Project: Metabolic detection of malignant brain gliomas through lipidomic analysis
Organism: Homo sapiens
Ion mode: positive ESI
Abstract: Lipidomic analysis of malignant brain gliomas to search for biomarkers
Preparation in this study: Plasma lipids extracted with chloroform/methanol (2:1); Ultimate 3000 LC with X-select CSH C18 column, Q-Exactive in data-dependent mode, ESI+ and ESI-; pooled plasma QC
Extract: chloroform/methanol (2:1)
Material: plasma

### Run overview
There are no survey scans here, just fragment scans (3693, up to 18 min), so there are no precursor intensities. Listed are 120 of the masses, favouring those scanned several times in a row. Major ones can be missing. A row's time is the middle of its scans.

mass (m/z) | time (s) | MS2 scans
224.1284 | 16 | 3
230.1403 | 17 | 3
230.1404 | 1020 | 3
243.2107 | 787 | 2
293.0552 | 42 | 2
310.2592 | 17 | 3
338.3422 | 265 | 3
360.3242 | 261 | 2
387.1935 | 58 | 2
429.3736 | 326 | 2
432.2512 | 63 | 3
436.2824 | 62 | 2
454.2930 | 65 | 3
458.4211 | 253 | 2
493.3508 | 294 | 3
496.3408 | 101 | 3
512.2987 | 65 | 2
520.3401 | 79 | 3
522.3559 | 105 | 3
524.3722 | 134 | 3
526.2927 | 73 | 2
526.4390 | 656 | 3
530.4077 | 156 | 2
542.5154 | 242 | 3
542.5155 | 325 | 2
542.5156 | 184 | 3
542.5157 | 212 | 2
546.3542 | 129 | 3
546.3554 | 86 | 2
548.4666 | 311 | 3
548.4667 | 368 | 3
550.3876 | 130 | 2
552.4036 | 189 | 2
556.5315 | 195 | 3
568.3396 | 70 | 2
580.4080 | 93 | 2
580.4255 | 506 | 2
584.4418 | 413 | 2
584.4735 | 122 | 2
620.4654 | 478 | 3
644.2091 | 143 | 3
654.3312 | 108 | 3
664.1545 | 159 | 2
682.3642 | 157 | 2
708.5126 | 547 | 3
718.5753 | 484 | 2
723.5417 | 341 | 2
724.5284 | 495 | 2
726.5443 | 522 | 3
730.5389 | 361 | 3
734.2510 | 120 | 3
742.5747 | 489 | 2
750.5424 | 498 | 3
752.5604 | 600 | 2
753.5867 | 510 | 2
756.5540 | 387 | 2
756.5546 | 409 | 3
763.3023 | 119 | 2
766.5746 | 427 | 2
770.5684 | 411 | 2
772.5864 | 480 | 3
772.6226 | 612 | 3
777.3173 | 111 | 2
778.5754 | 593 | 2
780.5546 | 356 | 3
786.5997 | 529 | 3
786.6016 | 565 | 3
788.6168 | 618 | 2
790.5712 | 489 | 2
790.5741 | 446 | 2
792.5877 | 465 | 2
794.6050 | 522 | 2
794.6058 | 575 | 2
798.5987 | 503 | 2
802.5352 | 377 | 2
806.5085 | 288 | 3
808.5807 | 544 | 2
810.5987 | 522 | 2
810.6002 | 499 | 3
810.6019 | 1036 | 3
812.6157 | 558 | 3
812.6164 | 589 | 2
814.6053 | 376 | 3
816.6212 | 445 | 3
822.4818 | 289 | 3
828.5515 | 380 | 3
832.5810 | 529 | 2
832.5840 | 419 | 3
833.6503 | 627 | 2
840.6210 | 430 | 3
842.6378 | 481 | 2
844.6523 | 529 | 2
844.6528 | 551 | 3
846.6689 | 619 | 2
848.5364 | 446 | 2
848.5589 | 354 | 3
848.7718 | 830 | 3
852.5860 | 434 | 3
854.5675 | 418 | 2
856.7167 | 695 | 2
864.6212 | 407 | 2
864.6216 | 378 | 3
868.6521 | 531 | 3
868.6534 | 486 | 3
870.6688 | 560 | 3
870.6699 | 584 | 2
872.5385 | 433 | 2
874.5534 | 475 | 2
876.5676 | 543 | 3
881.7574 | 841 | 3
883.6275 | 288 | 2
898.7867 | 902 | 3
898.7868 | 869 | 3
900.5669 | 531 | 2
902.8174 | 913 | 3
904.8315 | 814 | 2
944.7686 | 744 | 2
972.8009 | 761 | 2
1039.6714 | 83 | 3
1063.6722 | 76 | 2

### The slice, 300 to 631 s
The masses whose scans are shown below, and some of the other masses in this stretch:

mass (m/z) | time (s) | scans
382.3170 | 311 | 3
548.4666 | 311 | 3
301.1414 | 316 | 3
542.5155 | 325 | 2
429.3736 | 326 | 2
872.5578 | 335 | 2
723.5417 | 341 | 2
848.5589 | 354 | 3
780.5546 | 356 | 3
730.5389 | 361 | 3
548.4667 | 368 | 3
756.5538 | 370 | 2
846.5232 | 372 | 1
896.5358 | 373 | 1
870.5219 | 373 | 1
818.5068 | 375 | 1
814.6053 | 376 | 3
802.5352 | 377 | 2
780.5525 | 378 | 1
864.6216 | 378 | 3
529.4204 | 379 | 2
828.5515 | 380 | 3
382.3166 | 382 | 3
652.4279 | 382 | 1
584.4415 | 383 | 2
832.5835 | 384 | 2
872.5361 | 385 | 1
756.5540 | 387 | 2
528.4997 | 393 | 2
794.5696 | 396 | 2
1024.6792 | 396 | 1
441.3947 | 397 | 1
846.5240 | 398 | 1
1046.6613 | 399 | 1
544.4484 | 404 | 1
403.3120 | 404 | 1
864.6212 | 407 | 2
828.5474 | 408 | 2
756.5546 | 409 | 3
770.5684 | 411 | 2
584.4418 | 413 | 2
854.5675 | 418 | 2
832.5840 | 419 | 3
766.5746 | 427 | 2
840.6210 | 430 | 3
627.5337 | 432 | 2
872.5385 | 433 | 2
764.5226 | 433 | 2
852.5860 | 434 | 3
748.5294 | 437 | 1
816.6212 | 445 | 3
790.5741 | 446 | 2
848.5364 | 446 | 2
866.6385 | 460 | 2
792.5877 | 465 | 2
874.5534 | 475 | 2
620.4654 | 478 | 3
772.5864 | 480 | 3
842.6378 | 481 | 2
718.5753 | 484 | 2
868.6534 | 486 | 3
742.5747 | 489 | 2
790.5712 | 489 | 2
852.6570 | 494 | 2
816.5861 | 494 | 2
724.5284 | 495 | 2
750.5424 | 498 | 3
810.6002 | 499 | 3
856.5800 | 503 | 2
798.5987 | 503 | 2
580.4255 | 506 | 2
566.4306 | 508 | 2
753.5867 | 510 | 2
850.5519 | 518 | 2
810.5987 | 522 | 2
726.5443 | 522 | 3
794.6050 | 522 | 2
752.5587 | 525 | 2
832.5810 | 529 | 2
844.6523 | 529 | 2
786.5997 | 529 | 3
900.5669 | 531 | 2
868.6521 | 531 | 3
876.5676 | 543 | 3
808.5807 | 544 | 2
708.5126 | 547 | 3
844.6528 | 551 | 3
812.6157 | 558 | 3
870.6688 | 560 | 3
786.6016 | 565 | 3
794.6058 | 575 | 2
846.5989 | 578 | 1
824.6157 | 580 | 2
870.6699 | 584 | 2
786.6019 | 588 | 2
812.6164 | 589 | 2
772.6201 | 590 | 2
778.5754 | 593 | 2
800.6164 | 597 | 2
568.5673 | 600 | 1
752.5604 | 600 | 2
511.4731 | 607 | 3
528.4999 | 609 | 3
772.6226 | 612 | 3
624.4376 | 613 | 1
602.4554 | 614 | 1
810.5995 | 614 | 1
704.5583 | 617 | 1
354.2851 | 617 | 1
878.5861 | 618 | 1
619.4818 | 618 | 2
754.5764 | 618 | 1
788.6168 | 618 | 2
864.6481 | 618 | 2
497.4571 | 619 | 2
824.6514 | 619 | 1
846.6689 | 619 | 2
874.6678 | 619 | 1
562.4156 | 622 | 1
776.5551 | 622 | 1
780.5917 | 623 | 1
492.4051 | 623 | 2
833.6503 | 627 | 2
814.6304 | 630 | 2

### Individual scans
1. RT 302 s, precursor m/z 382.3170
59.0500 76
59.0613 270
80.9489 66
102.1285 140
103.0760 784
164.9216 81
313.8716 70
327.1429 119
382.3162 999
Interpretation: Fragments with one fitting formula: 103.0760 C5H11O2+, 102.1285 C6H16N+, 59.0613 C2H7N2+, 59.0500 C3H7O+.

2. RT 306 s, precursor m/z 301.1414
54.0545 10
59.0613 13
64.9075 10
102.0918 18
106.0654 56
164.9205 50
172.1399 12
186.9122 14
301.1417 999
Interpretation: Tentative composition C16H22NaO4+. May be an in-source fragment.

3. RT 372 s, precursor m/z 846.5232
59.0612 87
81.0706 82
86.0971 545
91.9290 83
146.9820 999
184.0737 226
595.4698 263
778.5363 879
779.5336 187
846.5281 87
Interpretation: Fragments with one fitting formula: 86.0971 C5H12N+, 81.0706 C6H9+, 59.0612 C2H7N2+.

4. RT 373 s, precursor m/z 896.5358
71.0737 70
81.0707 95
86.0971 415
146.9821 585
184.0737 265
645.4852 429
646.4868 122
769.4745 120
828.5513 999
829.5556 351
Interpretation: Fragments with one fitting formula: 86.0971 C5H12N+, 81.0707 C6H9+.

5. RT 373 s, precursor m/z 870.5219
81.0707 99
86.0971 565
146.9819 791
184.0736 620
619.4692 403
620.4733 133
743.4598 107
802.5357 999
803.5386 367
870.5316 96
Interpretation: Fragments with one fitting formula: 86.0971 C5H12N+, 81.0707 C6H9+.

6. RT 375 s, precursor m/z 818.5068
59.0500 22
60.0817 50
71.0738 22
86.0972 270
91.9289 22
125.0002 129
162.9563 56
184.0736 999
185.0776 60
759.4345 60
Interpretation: Fragments with one fitting formula: 86.0972 C5H12N+, 60.0817 C3H10N+.

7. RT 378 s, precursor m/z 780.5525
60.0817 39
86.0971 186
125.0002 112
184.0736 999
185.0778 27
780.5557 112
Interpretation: Level 3: PC 36:5 | C44H78NO8P | [M+H]+.
Peak formulas, by exact mass: 86.0971 = C5H12N+ | 125.0002 = C2H6O4P+ | 184.0736 = C5H15NO4P+ | 780.5557 = C44H79NO8P+ precursor

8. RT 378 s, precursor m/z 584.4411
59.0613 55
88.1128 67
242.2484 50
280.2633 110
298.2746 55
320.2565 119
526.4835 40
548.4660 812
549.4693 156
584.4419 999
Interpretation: Mass differences fit HCl to 548.4660. Fragments with one fitting formula: 88.1128 C5H14N+, 59.0613 C2H7N2+.

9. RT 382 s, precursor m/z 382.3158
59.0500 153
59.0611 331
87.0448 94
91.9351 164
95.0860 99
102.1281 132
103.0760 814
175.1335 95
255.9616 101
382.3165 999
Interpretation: Fragments with one fitting formula: 103.0760 C5H11O2+, 102.1281 C6H16N+, 95.0860 C7H11+, 87.0448 C4H7O2+, 59.0611 C2H7N2+, 59.0500 C3H7O+.

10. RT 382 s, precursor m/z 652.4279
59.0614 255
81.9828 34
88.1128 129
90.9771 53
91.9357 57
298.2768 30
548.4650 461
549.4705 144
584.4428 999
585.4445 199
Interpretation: Fragments with one fitting formula: 88.1128 C5H14N+, 59.0614 C2H7N2+.

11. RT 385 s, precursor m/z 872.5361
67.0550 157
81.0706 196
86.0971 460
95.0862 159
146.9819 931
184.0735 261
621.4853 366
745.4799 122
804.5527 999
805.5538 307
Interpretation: Fragments with one fitting formula: 95.0862 C7H11+, 86.0971 C5H12N+, 81.0706 C6H9+, 67.0550 C5H7+.

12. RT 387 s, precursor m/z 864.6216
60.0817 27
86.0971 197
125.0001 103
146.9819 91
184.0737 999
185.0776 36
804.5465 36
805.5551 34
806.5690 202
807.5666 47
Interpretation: Fragments with one fitting formula: 86.0971 C5H12N+. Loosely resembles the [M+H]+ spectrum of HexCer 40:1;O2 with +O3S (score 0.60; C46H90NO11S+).

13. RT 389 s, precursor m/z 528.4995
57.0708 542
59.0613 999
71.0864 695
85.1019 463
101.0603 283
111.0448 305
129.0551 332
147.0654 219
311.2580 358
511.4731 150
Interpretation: C32H66NO4+; most likely C32H62O4 as [M+NH4]+. No structure assigned.
Peak formulas, by exact mass: 57.0708 = C4H9+ | 71.0864 = C5H11+ | 85.1019 = C6H13+ | 101.0603 = C5H9O2+ | 111.0448 = C6H7O2+ | 129.0551 = C6H9O3+ | 147.0654 = C6H11O4+ | 511.4731 = C32H63O4+ (NH3 lost)
Ranked candidates for C32H62O4 [M+NH4]+: bis(11-methyldodecyl) hexanedioate, CC(C)CCCCCCCCCCOC(=O)CCCCC(=O)OCCCCCCCCCCC(C)C, p=0.16 | ditridecyl hexanedioate, CCCCCCCCCCCCCOC(=O)CCCCC(=O)OCCCCCCCCCCCCC, p=0.12 | other, p=0.72

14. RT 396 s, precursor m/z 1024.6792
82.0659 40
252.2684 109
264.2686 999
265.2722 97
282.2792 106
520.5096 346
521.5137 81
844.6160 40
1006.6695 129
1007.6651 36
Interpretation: C52H98NO18+; most likely C52H97NO18 as [M+H]+. No structure assigned.
Peak formulas, by exact mass: 82.0659 = C5H8N+ | 252.2684 = C17H34N+ | 264.2686 = C18H34N+ | 282.2792 = C18H36NO+ | 844.6160 = C46H86NO12+ | 1006.6695 = C52H96NO17+ (H2O lost)
Ranked candidates for C52H97NO18 [M+H]+: CCCCCCCCCCCCCC=CC(O)C(COC1OC(CO)C(OC2OC(CO)C(OC3OC(CO)C(O)C(O)C3O)C(O)C2O)C(O)C1O)NC(=O)CCCCCCCCCCCCCCC, p=0.29 | iGb3Cer d18:1/16:0, CCCCCCCCCCCCCC=CC(O)C(COC1OC(CO)C(OC2OC(CO)C(O)C(OC3OC(CO)C(O)C(O)C3O)C2O)C(O)C1O)NC(=O)CCCCCCCCCCCCCCC, p=0.09 | CCCCCCCCCCCCCC=CC(O)C(COC1OC(COC2OC(COC3OC(CO)C(O)C(O)C3O)C(O)C(O)C2O)C(O)C(O)C1O)NC(=O)CCCCCCCCCCCCCCC, p=0.05 | other, p=0.57

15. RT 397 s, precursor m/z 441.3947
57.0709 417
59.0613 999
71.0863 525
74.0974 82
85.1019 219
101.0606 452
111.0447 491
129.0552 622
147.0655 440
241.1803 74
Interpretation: C27H53O4+; most likely C27H52O4 as [M+H]+. No structure assigned.
Peak formulas, by exact mass: 57.0709 = C4H9+ | 71.0863 = C5H11+ | 85.1019 = C6H13+ | 101.0606 = C5H9O2+ | 111.0447 = C6H7O2+ | 129.0552 = C6H9O3+ | 147.0655 = C6H11O4+ | 241.1803 = C14H25O3+
Ranked candidates for C27H52O4 [M+H]+: CCCCCCCCCCCCCOC(=O)CCCCC(=O)OCCCCCCCC (in silico), p=0.14 | other, p=0.86

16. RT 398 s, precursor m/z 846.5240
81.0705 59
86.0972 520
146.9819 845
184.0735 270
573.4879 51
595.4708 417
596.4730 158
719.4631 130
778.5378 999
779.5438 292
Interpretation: Fragments with one fitting formula: 86.0972 C5H12N+, 81.0705 C6H9+.

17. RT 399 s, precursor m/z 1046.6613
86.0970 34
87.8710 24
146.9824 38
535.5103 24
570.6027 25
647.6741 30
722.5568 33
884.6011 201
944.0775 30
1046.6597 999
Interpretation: Comes out with scan 14, and together they fit one molecule, C52H97NO18, as [M+H]+ there and [M+Na]+ here. So this ion is probably C52H97NNaO18+.
Peak formulas, by exact mass: 86.0970 = C5H12N+ | 647.6741 = C44H87O2+ | 722.5568 = C40H77NNaO8+ | 884.6011 = C44H86NO16+ | 1046.6597 = C52H97NNaO18+ precursor
Ranked candidates for C52H97NO18 [M+Na]+: CCCCCCCCCCCCCC=CC(O)C(COC1OC(CO)C(OC2OC(CO)C(OC3OC(CO)C(O)C(O)C3O)C(O)C2O)C(O)C1O)NC(=O)CCCCCCCCCCCCCCC, p=0.09 | CCCCCCCCCCCCCCCCCCCCCCCCCCC=CC(O)C(COC1OC(CO)C(OC2OC(CO)C(OC3OC(CO)C(O)C(O)C3O)C(O)C2O)C(O)C1O)NC(=O)CC, p=0.05 | iGb3Cer d18:1/16:0, CCCCCCCCCCCCCC=CC(O)C(COC1OC(CO)C(OC2OC(CO)C(O)C(OC3OC(CO)C(O)C(O)C3O)C2O)C(O)C1O)NC(=O)CCCCCCCCCCCCCCC, p=0.05 | CCCC=CC(O)C(COC1OC(CO)C(OC2OC(CO)C(OC3OC(CO)C(O)C(O)C3O)C(O)C2O)C(O)C1O)NC(=O)CCCCCCCCCCCCCCCCCCCCCCCCC, p=0.04 | CCCCCCCCCCCCCCCCCCCCCCCCCC=CC(O)C(COC1OC(CO)C(OC2OC(CO)C(OC3OC(CO)C(O)C(O)C3O)C(O)C2O)C(O)C1O)NC(=O)CCC, p=0.04 | other, p=0.73

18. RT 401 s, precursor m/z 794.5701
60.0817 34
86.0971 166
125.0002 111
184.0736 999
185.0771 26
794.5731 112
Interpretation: Tentative composition C45H81NO8P+.
Peak formulas, by exact mass: 86.0971 = C5H12N+ | 125.0002 = C2H6O4P+ | 184.0736 = C5H15NO4P+ | 794.5731 = C45H81NO8P+ precursor

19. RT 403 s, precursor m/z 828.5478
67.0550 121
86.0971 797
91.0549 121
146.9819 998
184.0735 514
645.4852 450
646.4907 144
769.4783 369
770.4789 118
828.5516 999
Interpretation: C46H80NNaO8P+; most likely C46H80NO8P as [M+Na]+. No structure assigned.
Peak formulas, by exact mass: 67.0550 = C5H7+ | 86.0971 = C5H12N+ | 91.0549 = C7H7+ | 146.9819 = C2H5NaO4P+ | 769.4783 = C43H71NaO8P+ (C3H9N lost) | 828.5516 = C46H80NNaO8P+ precursor

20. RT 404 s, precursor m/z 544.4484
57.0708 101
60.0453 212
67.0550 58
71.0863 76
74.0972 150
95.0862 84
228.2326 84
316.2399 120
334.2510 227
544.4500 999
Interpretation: Fragments with one fitting formula: 95.0862 C7H11+, 74.0972 C4H12N+, 71.0863 C5H11+, 67.0550 C5H7+, 60.0453 C2H6NO+, 57.0708 C4H9+. Tentative formulas, best first: C33H58N3O3+ 0.44.

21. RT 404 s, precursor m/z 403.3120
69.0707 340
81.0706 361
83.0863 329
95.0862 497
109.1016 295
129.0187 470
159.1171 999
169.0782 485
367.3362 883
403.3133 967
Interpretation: Mass differences fit HCl to 367.3362. Fragments with one fitting formula: 159.1171 C12H15+, 109.1016 C8H13+, 95.0862 C7H11+, 83.0863 C6H11+, 81.0706 C6H9+, 69.0707 C5H9+. Tentative formulas, best first: C27H44Cl+ 0.09.

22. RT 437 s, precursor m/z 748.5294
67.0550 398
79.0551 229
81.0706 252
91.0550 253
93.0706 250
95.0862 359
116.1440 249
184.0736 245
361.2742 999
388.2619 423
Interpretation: The ion is C43H75NO7P+.
Peak formulas, by exact mass: 67.0550 = C5H7+ | 79.0551 = C6H7+ | 81.0706 = C6H9+ | 91.0550 = C7H7+ | 93.0706 = C7H9+ | 95.0862 = C7H11+ | 116.1440 = C7H18N+ | 184.0736 = C5H15NO4P+ | 361.2742 = C23H37O3+ | 388.2619 = C20H39NO4P+

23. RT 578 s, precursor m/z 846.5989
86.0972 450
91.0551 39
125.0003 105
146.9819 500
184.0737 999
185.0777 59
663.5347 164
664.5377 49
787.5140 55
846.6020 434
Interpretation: The ion is C47H86NNaO8P+.
Peak formulas, by exact mass: 86.0972 = C5H12N+ | 146.9819 = C2H5NaO4P+ | 846.6020 = C47H86NNaO8P+ precursor

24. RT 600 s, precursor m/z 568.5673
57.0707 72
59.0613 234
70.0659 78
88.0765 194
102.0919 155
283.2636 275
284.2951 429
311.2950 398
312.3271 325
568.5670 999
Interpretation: The ion is C36H74NO3+.
Peak formulas, by exact mass: 57.0707 = C4H9+ | 283.2636 = C18H35O2+ | 284.2951 = C18H38NO+ | 311.2950 = C20H39O2+ | 312.3271 = C20H42NO+ | 568.5670 = C36H74NO3+ precursor

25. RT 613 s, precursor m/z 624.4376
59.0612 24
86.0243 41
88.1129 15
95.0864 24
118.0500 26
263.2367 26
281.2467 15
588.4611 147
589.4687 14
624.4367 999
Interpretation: Tentative composition C34H64ClNNaO5+.
Peak formulas, by exact mass: 86.0243 = C3H4NO2+ | 88.1129 = C5H14N+ | 95.0864 = C7H11+ | 118.0500 = C4H8NO3+ | 281.2467 = C16H34NaO2+ | 588.4611 = C34H63NNaO5+ (HCl lost) | 624.4367 = C34H64ClNNaO5+ precursor

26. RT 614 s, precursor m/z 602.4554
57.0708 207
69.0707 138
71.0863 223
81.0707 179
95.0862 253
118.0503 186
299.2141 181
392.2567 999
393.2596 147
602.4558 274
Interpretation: Tentative formulas, best first: C33H65NO6P+ 0.67. If C33H65NO6P+: assigned product ions: 392.2567 C19H39NO5P+, 118.0503 C4H8NO3+, 95.0862 C7H11+, 81.0707 C6H9+, 71.0863 C5H11+, 69.0707 C5H9+, 57.0708 C4H9+.

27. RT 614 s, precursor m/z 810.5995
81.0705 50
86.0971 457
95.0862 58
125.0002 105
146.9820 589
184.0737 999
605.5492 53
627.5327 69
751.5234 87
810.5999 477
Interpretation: C46H85NO8P+; most likely C46H84NO8P as [M+H]+. No structure assigned. This scan alone may not settle the call.
Peak formulas, by exact mass: 81.0705 = C6H9+ | 86.0971 = C5H12N+ | 95.0862 = C7H11+ | 125.0002 = C2H6O4P+ | 184.0737 = C5H15NO4P+ | 810.5999 = C46H85NO8P+ precursor

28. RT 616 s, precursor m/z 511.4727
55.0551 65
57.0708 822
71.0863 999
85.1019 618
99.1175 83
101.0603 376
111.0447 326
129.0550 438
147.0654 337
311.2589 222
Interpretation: The ion is C32H63O4+.
Peak formulas, by exact mass: 55.0551 = C4H7+ | 57.0708 = C4H9+ | 71.0863 = C5H11+ | 85.1019 = C6H13+ | 99.1175 = C7H15+ | 101.0603 = C5H9O2+ | 111.0447 = C6H7O2+ | 129.0550 = C6H9O3+ | 147.0654 = C6H11O4+ | 311.2589 = C19H35O3+

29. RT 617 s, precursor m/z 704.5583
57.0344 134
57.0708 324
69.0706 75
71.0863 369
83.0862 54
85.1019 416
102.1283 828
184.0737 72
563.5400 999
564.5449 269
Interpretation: Tentative composition C39H79NO7P+.
Peak formulas, by exact mass: 57.0344 = C3H5O+ | 57.0708 = C4H9+ | 69.0706 = C5H9+ | 71.0863 = C5H11+ | 83.0862 = C6H11+ | 85.1019 = C6H13+ | 102.1283 = C6H16N+ | 184.0737 = C5H15NO4P+ | 563.5400 = C37H71O3+

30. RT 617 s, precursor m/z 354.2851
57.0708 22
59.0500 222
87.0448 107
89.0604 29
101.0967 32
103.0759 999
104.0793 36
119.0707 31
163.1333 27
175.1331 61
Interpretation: C17H40NO6+; most likely C17H36O6 as [M+NH4]+. No structure assigned.
Peak formulas, by exact mass: 59.0500 = C3H7O+ | 87.0448 = C4H7O2+ | 103.0759 = C5H11O2+ | 175.1331 = C9H19O3+
Ranked candidates for C17H36O6 [M+NH4]+: CCCCOCCOCCOCOCCOCCOCCCC, p=0.42 | other, p=0.58

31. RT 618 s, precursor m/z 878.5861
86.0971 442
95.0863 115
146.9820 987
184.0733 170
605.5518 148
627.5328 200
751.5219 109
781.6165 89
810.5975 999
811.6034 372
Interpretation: Tentative composition C47H86NNaO10P+. This ion alone may not settle the call.
Peak formulas, by exact mass: 86.0971 = C5H12N+ | 95.0863 = C7H11+ | 146.9820 = C2H5NaO4P+

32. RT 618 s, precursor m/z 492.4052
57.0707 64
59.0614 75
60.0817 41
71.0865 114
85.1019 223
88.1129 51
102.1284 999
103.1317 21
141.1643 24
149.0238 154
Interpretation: The ion is C30H54NO4+. Class: Benzene and substituted derivatives.
Peak formulas, by exact mass: 57.0707 = C4H9+ | 71.0865 = C5H11+ | 85.1019 = C6H13+ | 149.0238 = C8H5O3+

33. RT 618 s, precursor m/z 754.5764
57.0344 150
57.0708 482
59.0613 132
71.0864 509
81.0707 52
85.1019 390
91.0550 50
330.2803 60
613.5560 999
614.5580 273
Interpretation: Tentative composition C43H81NO7P+. Class: Glycerophospholipids.
Peak formulas, by exact mass: 57.0344 = C3H5O+ | 57.0708 = C4H9+ | 71.0864 = C5H11+ | 81.0707 = C6H9+ | 85.1019 = C6H13+ | 91.0550 = C7H7+ | 330.2803 = C22H36NO+ | 613.5560 = C41H73O3+

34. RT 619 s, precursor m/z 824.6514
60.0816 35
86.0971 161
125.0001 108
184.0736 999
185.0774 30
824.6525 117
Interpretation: [M+H]+ of PC O-40:4, C48H90NO7P (rule-based lipid annotation). Only the total of carbons and double bonds is known.
Peak formulas, by exact mass: 86.0971 = C5H12N+ | 125.0001 = C2H6O4P+ | 184.0736 = C5H15NO4P+ | 824.6525 = C48H91NO7P+ precursor

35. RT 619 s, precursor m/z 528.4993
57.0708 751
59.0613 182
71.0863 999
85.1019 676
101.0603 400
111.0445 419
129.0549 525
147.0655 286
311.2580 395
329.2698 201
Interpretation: The ion is C32H66NO4+. Class: Fatty Acyls.
Peak formulas, by exact mass: 57.0708 = C4H9+ | 71.0863 = C5H11+ | 85.1019 = C6H13+ | 101.0603 = C5H9O2+ | 111.0445 = C6H7O2+ | 129.0549 = C6H9O3+ | 147.0655 = C6H11O4+ | 329.2698 = C19H37O4+

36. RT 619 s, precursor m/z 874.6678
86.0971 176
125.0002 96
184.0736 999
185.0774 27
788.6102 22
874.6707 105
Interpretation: [M+H]+ of PC O-44:7, C52H92NO7P (rule-based lipid annotation).
Peak formulas, by exact mass: 86.0971 = C5H12N+ | 125.0002 = C2H6O4P+ | 184.0736 = C5H15NO4P+ | 874.6707 = C52H93NO7P+ precursor

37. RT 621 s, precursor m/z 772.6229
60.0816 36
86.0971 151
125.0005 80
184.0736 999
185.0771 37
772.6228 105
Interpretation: [M+H]+ of PC O-36:2, C44H86NO7P (rule-based lipid annotation).
Peak formulas, by exact mass: 86.0971 = C5H12N+ | 125.0005 = C2H6O4P+ | 184.0736 = C5H15NO4P+ | 772.6228 = C44H87NO7P+ precursor

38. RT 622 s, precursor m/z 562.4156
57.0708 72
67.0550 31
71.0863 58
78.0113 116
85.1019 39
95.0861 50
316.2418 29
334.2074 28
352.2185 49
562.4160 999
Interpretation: Fragments with one fitting formula: 95.0861 C7H11+, 85.1019 C6H13+, 71.0863 C5H11+, 67.0550 C5H7+, 57.0708 C4H9+.

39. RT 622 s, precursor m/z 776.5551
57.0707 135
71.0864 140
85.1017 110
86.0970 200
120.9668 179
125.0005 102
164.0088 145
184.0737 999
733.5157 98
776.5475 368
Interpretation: Tentative composition C45H79NO7P+. This scan alone may not settle the call.
Peak formulas, by exact mass: 57.0707 = C4H9+ | 71.0864 = C5H11+ | 85.1017 = C6H13+ | 86.0970 = C5H12N+ | 125.0005 = C2H6O4P+ | 184.0737 = C5H15NO4P+

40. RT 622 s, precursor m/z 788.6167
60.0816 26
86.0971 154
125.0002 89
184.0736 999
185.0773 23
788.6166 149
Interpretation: Lipid: PC 36:1 (C44H86NO8P, [M+H]+).
Peak formulas, by exact mass: 86.0971 = C5H12N+ | 125.0002 = C2H6O4P+ | 184.0736 = C5H15NO4P+ | 788.6166 = C44H87NO8P+ precursor

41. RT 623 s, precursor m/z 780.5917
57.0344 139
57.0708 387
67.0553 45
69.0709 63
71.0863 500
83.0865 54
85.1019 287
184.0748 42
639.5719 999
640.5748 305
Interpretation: Tentative composition C45H83NO7P+. Class: Glycerophospholipids.
Peak formulas, by exact mass: 57.0344 = C3H5O+ | 57.0708 = C4H9+ | 67.0553 = C5H7+ | 69.0709 = C5H9+ | 71.0863 = C5H11+ | 83.0865 = C6H11+ | 85.1019 = C6H13+ | 184.0748 = C5H15NO4P+ | 639.5719 = C43H75O3+

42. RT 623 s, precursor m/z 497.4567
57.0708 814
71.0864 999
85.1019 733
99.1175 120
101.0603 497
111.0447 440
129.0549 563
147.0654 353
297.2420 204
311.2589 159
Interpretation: The ion is C31H61O4+.
Peak formulas, by exact mass: 57.0708 = C4H9+ | 71.0864 = C5H11+ | 85.1019 = C6H13+ | 99.1175 = C7H15+ | 101.0603 = C5H9O2+ | 111.0447 = C6H7O2+ | 129.0549 = C6H9O3+ | 147.0654 = C6H11O4+ | 311.2589 = C19H35O3+

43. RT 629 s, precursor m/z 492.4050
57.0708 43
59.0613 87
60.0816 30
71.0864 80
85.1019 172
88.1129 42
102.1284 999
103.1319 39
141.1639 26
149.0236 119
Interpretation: The ion is C30H54NO4+.
Peak formulas, by exact mass: 57.0708 = C4H9+ | 71.0864 = C5H11+ | 85.1019 = C6H13+ | 149.0236 = C8H5O3+

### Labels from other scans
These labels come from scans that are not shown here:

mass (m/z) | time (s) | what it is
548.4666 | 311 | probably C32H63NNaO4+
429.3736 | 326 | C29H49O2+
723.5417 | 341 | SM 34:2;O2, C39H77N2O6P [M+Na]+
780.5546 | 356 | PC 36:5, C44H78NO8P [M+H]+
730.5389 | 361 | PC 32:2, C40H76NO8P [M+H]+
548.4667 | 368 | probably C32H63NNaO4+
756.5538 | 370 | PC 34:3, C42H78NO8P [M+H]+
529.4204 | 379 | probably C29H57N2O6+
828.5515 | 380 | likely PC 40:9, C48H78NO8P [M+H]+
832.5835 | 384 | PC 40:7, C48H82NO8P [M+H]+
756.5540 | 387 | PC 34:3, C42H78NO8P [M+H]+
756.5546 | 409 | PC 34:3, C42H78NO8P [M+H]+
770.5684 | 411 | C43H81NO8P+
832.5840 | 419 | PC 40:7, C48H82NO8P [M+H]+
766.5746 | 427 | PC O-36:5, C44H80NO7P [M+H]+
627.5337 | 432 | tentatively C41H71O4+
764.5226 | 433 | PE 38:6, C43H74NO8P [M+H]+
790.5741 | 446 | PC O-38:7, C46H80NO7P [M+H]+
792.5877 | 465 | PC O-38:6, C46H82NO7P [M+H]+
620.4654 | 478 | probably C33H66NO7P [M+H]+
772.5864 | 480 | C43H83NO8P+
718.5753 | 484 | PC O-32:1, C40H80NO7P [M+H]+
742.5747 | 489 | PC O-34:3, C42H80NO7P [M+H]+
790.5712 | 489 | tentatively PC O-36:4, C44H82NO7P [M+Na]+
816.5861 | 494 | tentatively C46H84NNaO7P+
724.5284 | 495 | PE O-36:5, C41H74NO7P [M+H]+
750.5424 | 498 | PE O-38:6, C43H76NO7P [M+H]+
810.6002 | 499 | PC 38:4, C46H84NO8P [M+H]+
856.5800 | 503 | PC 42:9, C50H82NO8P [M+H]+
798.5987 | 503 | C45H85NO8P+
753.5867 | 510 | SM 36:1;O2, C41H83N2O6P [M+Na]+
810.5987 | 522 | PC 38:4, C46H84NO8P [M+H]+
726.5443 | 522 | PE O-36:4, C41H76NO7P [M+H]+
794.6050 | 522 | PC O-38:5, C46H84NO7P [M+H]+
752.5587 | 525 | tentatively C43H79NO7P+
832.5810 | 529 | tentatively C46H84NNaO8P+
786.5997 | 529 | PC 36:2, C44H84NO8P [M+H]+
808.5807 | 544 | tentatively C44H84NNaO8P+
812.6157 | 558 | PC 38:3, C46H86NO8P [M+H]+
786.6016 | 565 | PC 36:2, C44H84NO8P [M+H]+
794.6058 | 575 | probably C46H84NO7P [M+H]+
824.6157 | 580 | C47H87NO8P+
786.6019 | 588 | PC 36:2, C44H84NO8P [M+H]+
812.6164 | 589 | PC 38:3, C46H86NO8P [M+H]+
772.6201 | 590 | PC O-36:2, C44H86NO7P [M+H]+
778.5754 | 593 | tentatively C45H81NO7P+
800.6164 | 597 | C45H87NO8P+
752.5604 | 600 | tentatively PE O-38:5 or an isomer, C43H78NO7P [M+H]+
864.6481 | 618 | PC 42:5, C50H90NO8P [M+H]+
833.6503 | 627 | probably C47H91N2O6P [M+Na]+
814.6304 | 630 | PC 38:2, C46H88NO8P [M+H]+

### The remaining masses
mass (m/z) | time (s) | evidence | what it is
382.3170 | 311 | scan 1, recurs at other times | unknown (perhaps background, or a peak's tail)
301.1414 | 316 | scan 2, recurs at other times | tentatively C16H22NaO4+ (perhaps background, or a peak's tail)
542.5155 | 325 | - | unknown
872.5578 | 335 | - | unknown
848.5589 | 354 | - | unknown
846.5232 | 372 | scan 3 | unknown
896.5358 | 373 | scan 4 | unknown
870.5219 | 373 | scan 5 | unknown
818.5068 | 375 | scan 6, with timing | probably [M+K]+ of the molecule that gives 780.5525 (PC 36:5)
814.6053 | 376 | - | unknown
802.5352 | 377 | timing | probably [M+Na]+ of the molecule that gives 780.5525 (PC 36:5)
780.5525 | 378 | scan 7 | PC 36:5, C44H78NO8P [M+H]+
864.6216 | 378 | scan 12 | unknown
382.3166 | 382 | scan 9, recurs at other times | unknown (perhaps background, or a peak's tail)
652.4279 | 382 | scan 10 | unknown
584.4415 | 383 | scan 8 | unknown
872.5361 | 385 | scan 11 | unknown
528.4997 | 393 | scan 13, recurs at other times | probably C32H62O4 [M+NH4]+ (perhaps background, or a peak's tail)
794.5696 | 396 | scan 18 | tentatively C45H81NO8P+
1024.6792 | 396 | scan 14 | probably C52H97NO18 [M+H]+
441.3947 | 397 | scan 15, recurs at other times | probably C27H52O4 [M+H]+ (perhaps background, or a peak's tail)
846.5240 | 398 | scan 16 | unknown
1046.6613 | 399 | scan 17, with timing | probably [M+Na]+ of the molecule that gives 1024.6792 (C52H97NO18)
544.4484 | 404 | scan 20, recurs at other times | unknown (perhaps background, or a peak's tail)
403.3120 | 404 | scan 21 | unknown
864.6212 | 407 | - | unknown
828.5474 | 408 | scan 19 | probably C46H80NO8P [M+Na]+
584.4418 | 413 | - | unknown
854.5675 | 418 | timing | probably [M+Na]+ of the molecule that gives 832.5840 (PC 40:7)
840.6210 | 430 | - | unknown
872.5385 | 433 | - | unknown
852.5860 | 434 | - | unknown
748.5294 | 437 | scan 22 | C43H75NO7P+
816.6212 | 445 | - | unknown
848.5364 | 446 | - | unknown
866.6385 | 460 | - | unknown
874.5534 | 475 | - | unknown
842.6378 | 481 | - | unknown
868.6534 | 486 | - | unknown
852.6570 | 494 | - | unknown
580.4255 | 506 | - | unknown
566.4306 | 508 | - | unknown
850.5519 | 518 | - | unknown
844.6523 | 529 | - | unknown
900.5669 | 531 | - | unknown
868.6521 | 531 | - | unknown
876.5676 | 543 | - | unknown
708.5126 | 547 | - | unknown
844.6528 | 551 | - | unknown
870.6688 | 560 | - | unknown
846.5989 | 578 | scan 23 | C47H86NNaO8P+
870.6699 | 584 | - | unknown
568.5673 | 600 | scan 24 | C36H74NO3+
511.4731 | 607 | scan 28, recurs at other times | C32H63O4+ (perhaps background, or a peak's tail)
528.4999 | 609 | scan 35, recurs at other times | C32H66NO4+ (perhaps background, or a peak's tail)
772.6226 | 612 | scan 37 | PC O-36:2, C44H86NO7P [M+H]+
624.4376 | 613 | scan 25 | tentatively C34H64ClNNaO5+
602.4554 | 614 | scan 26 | unknown
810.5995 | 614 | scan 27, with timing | probably C46H84NO8P [M+H]+, though it may just be [M+Na]+ of the molecule that gives 788.6168 (PC 36:1)
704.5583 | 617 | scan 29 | tentatively C39H79NO7P+
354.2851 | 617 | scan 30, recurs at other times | probably C17H36O6 [M+NH4]+ (perhaps background, or a peak's tail)
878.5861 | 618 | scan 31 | tentatively C47H86NNaO10P+
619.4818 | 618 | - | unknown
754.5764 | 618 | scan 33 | tentatively C43H81NO7P+
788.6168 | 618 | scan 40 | PC 36:1, C44H86NO8P [M+H]+
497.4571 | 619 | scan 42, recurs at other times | C31H61O4+ (perhaps background, or a peak's tail)
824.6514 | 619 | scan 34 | PC O-40:4, C48H90NO7P [M+H]+
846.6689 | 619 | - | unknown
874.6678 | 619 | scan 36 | PC O-44:7, C52H92NO7P [M+H]+
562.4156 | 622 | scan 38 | unknown
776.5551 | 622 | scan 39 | tentatively C45H79NO7P+
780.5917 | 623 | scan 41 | tentatively C45H83NO7P+
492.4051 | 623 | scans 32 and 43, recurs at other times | C30H54NO4+ (perhaps background, or a peak's tail)

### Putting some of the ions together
- At 378 s, 3 masses probably come from one molecule, PC 36:5 (C44H78NO8P): 780.5525 [M+H]+, 802.5352 [M+Na]+ and 818.5068 [M+K]+.
- At 396 s, 2 masses probably come from one molecule, C52H97NO18: 1024.6792 [M+H]+ and 1046.6613 [M+Na]+.
- At 419 s, 2 masses probably come from one molecule, PC 40:7 (C48H82NO8P): 832.5840 [M+H]+ and 854.5675 [M+Na]+.